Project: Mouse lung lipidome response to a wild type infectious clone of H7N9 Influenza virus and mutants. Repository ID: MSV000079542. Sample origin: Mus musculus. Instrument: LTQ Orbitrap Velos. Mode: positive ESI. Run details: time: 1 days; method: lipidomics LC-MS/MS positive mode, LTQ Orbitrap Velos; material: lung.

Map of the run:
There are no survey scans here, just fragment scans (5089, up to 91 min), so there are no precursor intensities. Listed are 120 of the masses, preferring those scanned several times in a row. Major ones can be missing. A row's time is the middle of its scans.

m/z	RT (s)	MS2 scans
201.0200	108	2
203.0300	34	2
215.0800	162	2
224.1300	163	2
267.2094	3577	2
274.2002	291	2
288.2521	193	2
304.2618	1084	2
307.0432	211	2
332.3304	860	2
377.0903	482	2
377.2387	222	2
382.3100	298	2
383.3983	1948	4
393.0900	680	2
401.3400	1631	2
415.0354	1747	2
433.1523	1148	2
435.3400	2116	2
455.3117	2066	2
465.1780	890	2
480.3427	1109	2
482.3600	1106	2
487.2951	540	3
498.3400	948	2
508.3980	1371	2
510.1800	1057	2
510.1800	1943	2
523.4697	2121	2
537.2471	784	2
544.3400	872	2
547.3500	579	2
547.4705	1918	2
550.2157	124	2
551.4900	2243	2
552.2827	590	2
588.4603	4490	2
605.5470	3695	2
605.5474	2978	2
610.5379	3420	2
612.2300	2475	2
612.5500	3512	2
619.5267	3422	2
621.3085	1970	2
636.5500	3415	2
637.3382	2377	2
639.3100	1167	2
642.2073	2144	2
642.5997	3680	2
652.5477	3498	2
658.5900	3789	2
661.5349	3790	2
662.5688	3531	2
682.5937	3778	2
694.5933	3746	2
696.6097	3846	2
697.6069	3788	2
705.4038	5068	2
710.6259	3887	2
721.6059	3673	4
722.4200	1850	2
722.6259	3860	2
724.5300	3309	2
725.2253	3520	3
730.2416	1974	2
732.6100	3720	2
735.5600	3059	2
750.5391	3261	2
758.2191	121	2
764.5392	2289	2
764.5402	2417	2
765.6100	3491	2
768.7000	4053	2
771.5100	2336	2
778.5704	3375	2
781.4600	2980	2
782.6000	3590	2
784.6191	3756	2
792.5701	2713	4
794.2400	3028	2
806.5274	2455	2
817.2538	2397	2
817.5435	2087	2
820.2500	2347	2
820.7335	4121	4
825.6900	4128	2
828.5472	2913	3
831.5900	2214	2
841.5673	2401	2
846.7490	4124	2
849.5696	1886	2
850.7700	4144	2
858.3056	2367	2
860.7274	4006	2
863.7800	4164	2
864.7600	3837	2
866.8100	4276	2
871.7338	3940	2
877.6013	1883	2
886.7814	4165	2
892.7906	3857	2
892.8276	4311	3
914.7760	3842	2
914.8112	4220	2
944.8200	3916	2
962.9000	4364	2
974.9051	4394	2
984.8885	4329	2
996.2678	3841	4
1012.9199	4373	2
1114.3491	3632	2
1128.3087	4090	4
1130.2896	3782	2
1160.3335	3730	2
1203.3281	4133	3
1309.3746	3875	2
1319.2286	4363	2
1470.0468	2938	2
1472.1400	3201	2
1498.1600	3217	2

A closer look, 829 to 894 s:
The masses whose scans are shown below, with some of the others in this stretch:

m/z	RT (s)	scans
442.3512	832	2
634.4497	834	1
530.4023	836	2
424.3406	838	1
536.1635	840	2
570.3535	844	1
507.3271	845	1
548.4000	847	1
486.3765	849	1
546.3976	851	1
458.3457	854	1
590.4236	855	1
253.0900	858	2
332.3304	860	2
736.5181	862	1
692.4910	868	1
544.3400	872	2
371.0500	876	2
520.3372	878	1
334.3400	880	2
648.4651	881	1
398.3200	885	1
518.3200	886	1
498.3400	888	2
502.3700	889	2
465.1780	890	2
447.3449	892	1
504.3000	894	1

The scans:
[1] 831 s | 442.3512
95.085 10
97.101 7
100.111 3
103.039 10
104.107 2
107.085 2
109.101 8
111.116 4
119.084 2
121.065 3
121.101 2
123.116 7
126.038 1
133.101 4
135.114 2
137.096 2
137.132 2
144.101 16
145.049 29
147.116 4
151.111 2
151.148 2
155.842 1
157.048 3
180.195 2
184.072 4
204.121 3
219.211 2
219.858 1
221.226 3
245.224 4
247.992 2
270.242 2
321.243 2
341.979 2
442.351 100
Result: Ion formula probably C25H48NO5+. (p = 0.59).
Fragment ions: 442.351 C25H48NO5+ (precursor) | 270.242 C16H32NO2+ | 221.226 C16H29+ | 219.211 C16H27+ | 157.048 C7H9O4+ | 151.148 C11H19+ | 151.111 C10H15O+ | 147.116 C11H15+ | 145.049 C6H9O4+ | 144.101 C7H14NO2+ | 137.132 C10H17+ | 137.096 C9H13O+ | 133.101 C10H13+ | 123.116 C9H15+ | 121.101 C9H13+ | 121.065 C8H9O+ | 111.116 C8H15+ | 109.101 C8H13+ | 107.085 C8H11+ | 104.107 C5H14NO+ | 103.039 C4H7O3+ | 100.111 C6H14N+ | 97.101 C7H13+ | 95.085 C7H11+

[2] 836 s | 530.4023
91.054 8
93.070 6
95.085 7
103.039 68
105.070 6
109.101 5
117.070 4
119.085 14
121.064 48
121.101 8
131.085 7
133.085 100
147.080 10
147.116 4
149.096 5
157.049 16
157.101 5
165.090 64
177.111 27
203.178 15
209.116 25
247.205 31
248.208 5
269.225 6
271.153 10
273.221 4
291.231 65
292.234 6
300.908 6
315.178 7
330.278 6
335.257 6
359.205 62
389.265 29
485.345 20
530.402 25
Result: C29H56NO7+; most likely C29H52O7 as [M+NH4]+. No structure assigned. (p = 0.71).
Chance of each structure for C29H52O7 [M+NH4]+: CCCCCCCCCc1ccc(OCCOCCOCCOCCOCCOCCOCC)cc1 0.07 | CCCCCCCCCCCc1ccc(OCCOCCOCCOCCOCCOCCO)cc1 (in silico) 0.03 | CC(C)OCCOCCOCCOCCOCCOCCOc1ccc(C(C)(C)CC(C)(C)C)cc1 (in silico) 0.03 | other 0.87
Fragment ions: 530.402 C29H56NO7+ (precursor) | 485.345 C27H49O7+ loss of C2H7N | 359.205 C18H31O7+ | 315.178 C16H27O6+ | 291.231 C19H31O2+ | 273.221 C19H29O+ | 271.153 C14H23O5+ | 269.225 C20H29+ | 247.205 C17H27O+ | 209.116 C12H17O3+ | 203.178 C15H23+ | 165.090 C10H13O2+ | 157.101 C12H13+ | 157.049 C7H9O4+ | 149.096 C10H13O+ | 147.116 C11H15+ | 147.080 C10H11O+ | 131.085 C10H11+ | 121.101 C9H13+ | 121.064 C8H9O+ | 119.085 C9H11+ | 117.070 C9H9+ | 109.101 C8H13+ | 105.070 C8H9+ | 103.039 C4H7O3+ | 95.085 C7H11+ | 93.070 C7H9+ | 91.054 C7H7+

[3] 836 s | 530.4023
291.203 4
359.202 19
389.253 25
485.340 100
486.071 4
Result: Ion formula probably C29H56NO7+. This scan alone may not settle the call. Much of the strong signal is not assigned to this ion.

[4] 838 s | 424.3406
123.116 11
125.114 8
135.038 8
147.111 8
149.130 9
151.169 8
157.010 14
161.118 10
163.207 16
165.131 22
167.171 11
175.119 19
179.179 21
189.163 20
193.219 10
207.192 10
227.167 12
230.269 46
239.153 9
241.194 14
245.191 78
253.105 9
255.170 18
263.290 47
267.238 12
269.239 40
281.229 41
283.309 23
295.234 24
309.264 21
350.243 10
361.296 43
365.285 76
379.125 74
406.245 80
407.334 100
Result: Ion formula probably C25H46NO4+. This scan alone may not settle the call. Much of the strong signal is not assigned to this ion.

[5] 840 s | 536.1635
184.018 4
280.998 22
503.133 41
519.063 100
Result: Reads as siloxane background ion. This scan alone may not settle the call. (p = 0.93)

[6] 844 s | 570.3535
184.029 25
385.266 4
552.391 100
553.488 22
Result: The ion is C30H53NO7P+. This scan alone may not settle the call. Much of the strong signal is not assigned to this ion.

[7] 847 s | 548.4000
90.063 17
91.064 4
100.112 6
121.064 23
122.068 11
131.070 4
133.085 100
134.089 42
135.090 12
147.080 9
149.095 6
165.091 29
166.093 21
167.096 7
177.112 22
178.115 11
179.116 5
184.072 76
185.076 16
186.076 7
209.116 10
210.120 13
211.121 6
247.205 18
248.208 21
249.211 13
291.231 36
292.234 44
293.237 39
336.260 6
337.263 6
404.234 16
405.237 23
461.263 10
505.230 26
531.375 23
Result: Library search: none. No formula scored well. Mass differences fit NH3 to 531.375. Low-mass fragments fit 133.085 C6H13O3+, 121.064 C8H9O+, 100.112 C6H14N+.

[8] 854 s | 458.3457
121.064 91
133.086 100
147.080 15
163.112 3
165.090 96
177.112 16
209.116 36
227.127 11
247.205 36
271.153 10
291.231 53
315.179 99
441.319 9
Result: Tentatively CCCCCCC(C)(C)c1ccc(OCCOCCOCCOCCOCCO)cc1 or a related isomer (C25H44O6, [M+NH4]+). (p = 0.52). Class: Benzene and substituted derivatives.
Chance of each structure for C25H44O6 [M+NH4]+: CCCCCCC(C)(C)c1ccc(OCCOCCOCCOCCOCCO)cc1 0.36 | CCCCCCCCCc1ccc(OCCOCCOCCOCCOCCO)cc1 0.11 | CCCCCC(C)(CC)c1ccc(OCCOCCOCCOCCOCCO)cc1 0.04 | CCC(C)CCC(CC)c1ccc(OCCOCCOCCOCCOCCO)cc1 0.04 | other 0.45
Fragment ions: 441.319 C25H45O6+ loss of NH3 | 315.179 C16H27O6+ | 271.153 C14H23O5+ | 247.205 C17H27O+ | 227.127 C12H19O4+ | 209.116 C12H17O3+ | 165.090 C10H13O2+ | 147.080 C10H11O+ | 121.064 C8H9O+

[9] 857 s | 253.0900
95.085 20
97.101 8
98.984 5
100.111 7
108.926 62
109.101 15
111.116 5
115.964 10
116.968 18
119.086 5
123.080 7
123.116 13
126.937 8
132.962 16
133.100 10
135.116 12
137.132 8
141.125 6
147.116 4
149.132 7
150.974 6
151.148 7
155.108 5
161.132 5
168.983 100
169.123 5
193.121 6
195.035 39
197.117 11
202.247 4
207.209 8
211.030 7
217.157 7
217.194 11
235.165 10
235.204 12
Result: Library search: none. No formula scored well. Low-mass fragments fit 161.132 C12H17+, 149.132 C11H17+, 135.116 C10H15+, 133.100 C10H13+, 123.116 C9H15+, 119.086 C9H11+, 109.101 C8H13+, 97.101 C7H13+, 95.085 C7H11+.

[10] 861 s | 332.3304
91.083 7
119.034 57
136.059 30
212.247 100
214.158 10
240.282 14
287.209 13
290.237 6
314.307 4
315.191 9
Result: The ion is C23H42N+. This scan alone may not settle the call. Much of the strong signal is not assigned to this ion.

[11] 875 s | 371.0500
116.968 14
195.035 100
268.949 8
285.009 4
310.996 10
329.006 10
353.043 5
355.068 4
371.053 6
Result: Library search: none. Candidate ion formulas, none certain: C15H16FN2O4S2+, score 0.36.

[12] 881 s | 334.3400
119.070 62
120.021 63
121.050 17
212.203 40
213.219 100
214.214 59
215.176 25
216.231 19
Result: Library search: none. No formula scored well. Low-mass fragments fit 121.050 C5H5N4+, 119.070 C5H11O3+.

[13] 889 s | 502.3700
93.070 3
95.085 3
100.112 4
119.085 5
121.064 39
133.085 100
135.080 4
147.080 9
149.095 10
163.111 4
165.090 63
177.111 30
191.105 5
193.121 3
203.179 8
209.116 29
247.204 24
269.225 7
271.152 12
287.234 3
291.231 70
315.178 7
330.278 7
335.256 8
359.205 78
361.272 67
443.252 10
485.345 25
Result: Tentatively CCCCCCCCCc1ccc(OCCOCCOCCOCCOCCOCCO)cc1 or a related isomer (C27H48O7, [M+NH4]+). (p = 0.51).
Chance of each structure for C27H48O7 [M+NH4]+: CCCCCCCCCc1ccc(OCCOCCOCCOCCOCCOCCO)cc1 0.21 | CCCCCCC(C)(C)c1ccc(OCCOCCOCCOCCOCCOCCO)cc1 0.09 | other 0.70
Fragment ions: 485.345 C27H49O7+ loss of NH3 | 359.205 C18H31O7+ | 315.178 C16H27O6+ | 271.152 C14H23O5+ | 269.225 C20H29+ | 247.204 C17H27O+ | 209.116 C12H17O3+ | 203.179 C15H23+ | 191.105 C12H15O2+ | 165.090 C10H13O2+ | 163.111 C11H15O+ | 149.095 C10H13O+ | 147.080 C10H11O+ | 121.064 C8H9O+ | 119.085 C9H11+

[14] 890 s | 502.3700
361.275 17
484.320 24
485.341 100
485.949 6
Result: The ion is C27H52NO7+. This scan alone may not settle the call.

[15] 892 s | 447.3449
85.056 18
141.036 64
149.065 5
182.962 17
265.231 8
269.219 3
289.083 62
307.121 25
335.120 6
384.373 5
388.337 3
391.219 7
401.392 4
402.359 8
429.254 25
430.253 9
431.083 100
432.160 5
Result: Ion formula probably C28H47O4+. Much of the strong signal is not assigned to this ion.

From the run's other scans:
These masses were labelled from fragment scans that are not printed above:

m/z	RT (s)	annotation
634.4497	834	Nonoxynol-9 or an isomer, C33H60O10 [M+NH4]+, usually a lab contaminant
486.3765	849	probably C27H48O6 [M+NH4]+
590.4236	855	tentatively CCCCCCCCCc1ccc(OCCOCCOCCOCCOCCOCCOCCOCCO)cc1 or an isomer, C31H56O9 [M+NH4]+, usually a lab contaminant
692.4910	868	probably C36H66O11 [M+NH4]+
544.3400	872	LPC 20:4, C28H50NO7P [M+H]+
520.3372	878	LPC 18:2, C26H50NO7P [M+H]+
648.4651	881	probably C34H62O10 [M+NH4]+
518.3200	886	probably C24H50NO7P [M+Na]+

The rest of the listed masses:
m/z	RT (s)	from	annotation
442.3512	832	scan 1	tentatively C25H48NO5+
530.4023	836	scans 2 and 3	probably C29H52O7 [M+NH4]+
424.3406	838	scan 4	tentatively C25H46NO4+ (the spectrum may be mixed)
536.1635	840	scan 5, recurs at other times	probably a siloxane background ion (perhaps background, or a peak's tail)
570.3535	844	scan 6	probably C30H53NO7P+ (the spectrum may be mixed)
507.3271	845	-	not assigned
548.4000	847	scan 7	not assigned
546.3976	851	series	probably a PEG-type polymer or detergent, in a series with steps of C2H4O
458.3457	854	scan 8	tentatively CCCCCCC(C)(C)c1ccc(OCCOCCOCCOCCOCCO)cc1 or an isomer, C25H44O6 [M+NH4]+, usually a lab contaminant
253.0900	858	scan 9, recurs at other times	not assigned (perhaps background, or a peak's tail)
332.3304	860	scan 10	probably C23H42N+ (the spectrum may be mixed)
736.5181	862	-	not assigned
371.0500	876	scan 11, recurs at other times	not assigned (perhaps background, or a peak's tail)
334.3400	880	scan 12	not assigned
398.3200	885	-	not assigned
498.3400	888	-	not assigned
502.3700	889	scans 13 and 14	tentatively CCCCCCCCCc1ccc(OCCOCCOCCOCCOCCOCCO)cc1 or an isomer, C27H48O7 [M+NH4]+, usually a lab contaminant
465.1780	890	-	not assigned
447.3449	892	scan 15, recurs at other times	tentatively C28H47O4+ (the spectrum may be mixed) (perhaps background, or a peak's tail)
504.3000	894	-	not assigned